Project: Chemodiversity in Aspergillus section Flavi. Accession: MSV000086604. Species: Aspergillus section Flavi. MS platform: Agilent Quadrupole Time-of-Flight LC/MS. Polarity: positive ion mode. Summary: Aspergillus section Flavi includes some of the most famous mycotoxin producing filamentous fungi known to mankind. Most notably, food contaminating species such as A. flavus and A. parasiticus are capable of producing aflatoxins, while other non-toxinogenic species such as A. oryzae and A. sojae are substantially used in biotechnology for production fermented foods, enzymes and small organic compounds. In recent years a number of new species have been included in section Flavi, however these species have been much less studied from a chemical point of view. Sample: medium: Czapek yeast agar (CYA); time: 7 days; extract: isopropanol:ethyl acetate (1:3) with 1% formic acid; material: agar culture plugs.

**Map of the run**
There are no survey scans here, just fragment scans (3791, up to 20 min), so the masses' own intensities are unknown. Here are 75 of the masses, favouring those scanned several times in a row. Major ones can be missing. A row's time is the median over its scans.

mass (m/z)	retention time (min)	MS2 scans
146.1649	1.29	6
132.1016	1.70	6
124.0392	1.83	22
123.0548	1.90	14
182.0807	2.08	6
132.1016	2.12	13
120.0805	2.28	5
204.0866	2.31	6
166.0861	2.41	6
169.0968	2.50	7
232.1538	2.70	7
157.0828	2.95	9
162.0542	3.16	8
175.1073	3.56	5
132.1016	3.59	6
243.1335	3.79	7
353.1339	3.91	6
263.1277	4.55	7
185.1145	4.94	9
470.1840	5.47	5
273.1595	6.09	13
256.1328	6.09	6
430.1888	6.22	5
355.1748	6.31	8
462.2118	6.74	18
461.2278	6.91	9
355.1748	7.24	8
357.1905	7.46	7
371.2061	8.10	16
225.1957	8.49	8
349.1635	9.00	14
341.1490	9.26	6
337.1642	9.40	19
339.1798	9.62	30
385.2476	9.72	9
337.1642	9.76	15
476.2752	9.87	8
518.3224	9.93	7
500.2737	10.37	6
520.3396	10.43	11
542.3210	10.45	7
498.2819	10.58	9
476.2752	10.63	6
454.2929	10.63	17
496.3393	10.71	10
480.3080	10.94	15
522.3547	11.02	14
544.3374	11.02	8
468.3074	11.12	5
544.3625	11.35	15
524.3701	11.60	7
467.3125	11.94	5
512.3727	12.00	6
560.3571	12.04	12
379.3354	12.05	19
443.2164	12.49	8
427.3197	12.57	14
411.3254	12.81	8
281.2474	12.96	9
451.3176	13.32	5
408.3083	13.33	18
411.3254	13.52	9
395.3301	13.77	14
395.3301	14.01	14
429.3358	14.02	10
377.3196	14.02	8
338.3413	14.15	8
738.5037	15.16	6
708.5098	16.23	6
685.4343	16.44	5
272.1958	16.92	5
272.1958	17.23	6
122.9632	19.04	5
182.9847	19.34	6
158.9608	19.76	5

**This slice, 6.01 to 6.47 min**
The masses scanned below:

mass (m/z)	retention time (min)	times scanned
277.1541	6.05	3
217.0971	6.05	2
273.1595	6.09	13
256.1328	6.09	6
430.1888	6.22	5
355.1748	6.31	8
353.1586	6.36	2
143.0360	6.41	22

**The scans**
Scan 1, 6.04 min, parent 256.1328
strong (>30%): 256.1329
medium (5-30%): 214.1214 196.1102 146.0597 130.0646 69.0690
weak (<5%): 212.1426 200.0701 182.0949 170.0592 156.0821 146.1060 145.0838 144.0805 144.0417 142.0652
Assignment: The ion is C16H18NO2+. (p = 0.99) Class: Indoles and derivatives.

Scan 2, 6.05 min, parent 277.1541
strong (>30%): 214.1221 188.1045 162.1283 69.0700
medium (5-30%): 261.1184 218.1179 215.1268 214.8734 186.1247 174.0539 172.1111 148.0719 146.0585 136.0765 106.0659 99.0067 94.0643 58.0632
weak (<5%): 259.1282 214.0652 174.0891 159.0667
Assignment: The ion is C15H21N2O3+. (p = 0.96)

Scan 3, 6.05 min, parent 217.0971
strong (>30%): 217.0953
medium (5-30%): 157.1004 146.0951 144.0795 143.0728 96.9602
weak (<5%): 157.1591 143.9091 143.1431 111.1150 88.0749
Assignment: Tentative composition C12H13N2O2+.

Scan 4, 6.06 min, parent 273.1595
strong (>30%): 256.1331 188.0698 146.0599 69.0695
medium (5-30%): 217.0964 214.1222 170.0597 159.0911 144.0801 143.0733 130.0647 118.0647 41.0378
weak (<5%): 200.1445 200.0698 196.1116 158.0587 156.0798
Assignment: Likely formula C16H20N2O2 ([M+H]+, ion C16H21N2O2+). (p = 0.90). Class: Indoles and derivatives.
Candidates for C16H20N2O2 [M+H]+, with the chance of each: 5% 2-amino-3-[1-(3-methylbut-2-enyl)indol-3-yl]propanoic acid, CC(C)=CCn1cc(CC(N)C(=O)O)c2ccccc21 | 4% CC(C)=CCc1cccc2[nH]cc(CC(N)C(=O)O)c12 | 3% 7-(3-methylbut-2-enyl)-tryptophan, CC(C)=CCc1cccc2c(CC(N)C(=O)O)c[nH]c12 | 3% R-n-dmat, C=CC(C)(C)n1cc(CC(N)C(=O)O)c2ccccc21 | 85% something else

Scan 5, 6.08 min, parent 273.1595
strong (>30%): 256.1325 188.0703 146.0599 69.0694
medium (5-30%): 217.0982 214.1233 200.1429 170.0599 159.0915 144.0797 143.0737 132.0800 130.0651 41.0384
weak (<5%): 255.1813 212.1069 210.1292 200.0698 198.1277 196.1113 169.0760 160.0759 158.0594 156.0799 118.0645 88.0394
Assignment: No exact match. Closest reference: *NC(Cc1c[nH]c2ccccc12)C(=O)O with * = one 8:1 alkyl chain ([M+H]+ 315.2067), shifted by -42.0470 (-C3H6). 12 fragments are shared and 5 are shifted. That gives C16H20N2O2 ([M+H]+). The scaffold is a hypothesis.

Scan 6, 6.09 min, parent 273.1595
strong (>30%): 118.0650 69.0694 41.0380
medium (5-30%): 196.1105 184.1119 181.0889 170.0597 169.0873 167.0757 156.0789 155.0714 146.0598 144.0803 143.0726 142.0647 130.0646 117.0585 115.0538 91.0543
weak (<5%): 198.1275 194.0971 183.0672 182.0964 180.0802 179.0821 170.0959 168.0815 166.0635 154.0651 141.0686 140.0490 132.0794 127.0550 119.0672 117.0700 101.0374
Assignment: The ion is C16H21N2O2+. (p = 0.91).
Candidates for C16H20N2O2 [M+H]+, with the chance of each: 4% 2-amino-3-[1-(3-methylbut-2-enyl)indol-3-yl]propanoic acid, CC(C)=CCn1cc(CC(N)C(=O)O)c2ccccc21 | 4% R-n-dmat, C=CC(C)(C)n1cc(CC(N)C(=O)O)c2ccccc21 | 4% CC(C)=CCc1cccc2[nH]cc(CC(N)C(=O)O)c12 | 88% something else

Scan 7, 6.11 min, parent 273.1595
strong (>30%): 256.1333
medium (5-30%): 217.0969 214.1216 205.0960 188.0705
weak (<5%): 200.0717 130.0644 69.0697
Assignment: Level 3: related to the [M+H]+ ion of Tryptophan butyl ester, CCCCOC(=O)C(N)Cc1c[nH]c2ccccc12, with +C (+12.0000 Da). (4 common, 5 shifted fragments) Formula C16H20N2O2, [M+H]+. The formula is firmer than the structure.

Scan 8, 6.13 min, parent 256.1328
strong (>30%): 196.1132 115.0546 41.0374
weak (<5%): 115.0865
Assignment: Comes out with scan 4, and together they fit one molecule, C16H20N2O2, as [M+H]+ there and [M+H-NH3]+ here. So this ion is probably C16H18NO2+.

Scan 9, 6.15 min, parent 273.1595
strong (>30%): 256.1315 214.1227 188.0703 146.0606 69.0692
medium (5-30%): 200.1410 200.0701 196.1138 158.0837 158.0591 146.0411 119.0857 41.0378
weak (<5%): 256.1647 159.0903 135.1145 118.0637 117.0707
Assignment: Likely formula C16H20N2O2 ([M+H]+, ion C16H21N2O2+). (p = 0.88).
Candidates for C16H20N2O2 [M+H]+, with the chance of each: 5% 2-amino-3-[1-(3-methylbut-2-enyl)indol-3-yl]propanoic acid, CC(C)=CCn1cc(CC(N)C(=O)O)c2ccccc21 | 4% CC(C)=CCc1cccc2[nH]cc(CC(N)C(=O)O)c12 | 3% 7-(3-methylbut-2-enyl)-tryptophan, CC(C)=CCc1cccc2c(CC(N)C(=O)O)c[nH]c12 | 3% R-n-dmat, C=CC(C)(C)n1cc(CC(N)C(=O)O)c2ccccc21 | 85% something else

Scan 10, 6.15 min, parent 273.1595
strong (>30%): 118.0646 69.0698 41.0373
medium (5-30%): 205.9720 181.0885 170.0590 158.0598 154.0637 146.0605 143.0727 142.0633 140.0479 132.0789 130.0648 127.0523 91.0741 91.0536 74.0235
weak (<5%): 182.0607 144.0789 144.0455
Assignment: The ion is C16H21N2O2+. (p = 0.91).
Candidates for C16H20N2O2 [M+H]+, with the chance of each: 4% 2-amino-3-[1-(3-methylbut-2-enyl)indol-3-yl]propanoic acid, CC(C)=CCn1cc(CC(N)C(=O)O)c2ccccc21 | 4% R-n-dmat, C=CC(C)(C)n1cc(CC(N)C(=O)O)c2ccccc21 | 4% CC(C)=CCc1cccc2[nH]cc(CC(N)C(=O)O)c12 | 88% something else

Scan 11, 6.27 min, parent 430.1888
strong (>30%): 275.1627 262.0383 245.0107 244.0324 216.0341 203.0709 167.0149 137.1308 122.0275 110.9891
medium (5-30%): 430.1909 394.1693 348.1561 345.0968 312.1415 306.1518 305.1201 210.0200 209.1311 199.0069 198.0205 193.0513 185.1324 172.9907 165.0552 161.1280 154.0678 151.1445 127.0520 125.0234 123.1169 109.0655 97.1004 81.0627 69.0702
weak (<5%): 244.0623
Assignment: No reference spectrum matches. No formula scored well. Small ions: 161.1280 C7H17N2O2+, 125.0234 C6H5O3+, 123.1169 C9H15+, 97.1004 C7H13+, 69.0702 C5H9+.

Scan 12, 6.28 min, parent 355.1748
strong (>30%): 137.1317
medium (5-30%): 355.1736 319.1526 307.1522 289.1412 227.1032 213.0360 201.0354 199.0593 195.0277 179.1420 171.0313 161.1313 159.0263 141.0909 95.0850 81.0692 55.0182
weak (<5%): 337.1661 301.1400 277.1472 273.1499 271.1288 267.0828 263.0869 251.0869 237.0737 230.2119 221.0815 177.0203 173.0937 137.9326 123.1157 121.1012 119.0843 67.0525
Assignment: Tentative composition C18H27O7+. (p = 0.55)

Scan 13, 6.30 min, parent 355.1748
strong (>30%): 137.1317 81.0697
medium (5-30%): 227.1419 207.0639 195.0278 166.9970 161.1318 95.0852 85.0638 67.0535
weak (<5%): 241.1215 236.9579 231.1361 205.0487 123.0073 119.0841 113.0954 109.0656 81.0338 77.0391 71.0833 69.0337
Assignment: Tentative composition C18H27O7+. (p = 0.55)

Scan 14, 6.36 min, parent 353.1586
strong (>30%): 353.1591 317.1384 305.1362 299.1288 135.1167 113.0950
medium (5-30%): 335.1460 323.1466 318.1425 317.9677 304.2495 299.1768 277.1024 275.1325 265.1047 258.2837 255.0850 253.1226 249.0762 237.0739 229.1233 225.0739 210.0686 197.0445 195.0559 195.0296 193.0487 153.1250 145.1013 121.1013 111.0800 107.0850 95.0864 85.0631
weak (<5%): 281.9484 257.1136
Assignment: Tentative composition C18H25O7+. (p = 0.57)

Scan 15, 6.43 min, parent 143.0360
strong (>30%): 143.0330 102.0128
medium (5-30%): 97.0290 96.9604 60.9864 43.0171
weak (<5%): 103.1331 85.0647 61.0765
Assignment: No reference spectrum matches. No formula scored well.

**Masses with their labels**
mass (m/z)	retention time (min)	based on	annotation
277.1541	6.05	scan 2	C15H21N2O3+
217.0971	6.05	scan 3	tentatively C12H13N2O2+
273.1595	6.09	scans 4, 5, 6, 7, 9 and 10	probably C16H20N2O2 [M+H]+
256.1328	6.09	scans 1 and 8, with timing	probably [M+H-NH3]+ of the molecule that gives 273.1595 (C16H20N2O2)
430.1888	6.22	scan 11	unknown
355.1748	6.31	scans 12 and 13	tentatively C18H27O7+
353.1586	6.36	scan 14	tentatively C18H25O7+
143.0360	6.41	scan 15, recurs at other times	unknown (perhaps background, or a peak's tail)

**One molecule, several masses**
- At 6.09 min, 2 masses probably come from one molecule, C16H20N2O2: 273.1595 [M+H]+ and 256.1328 [M+H-NH3]+.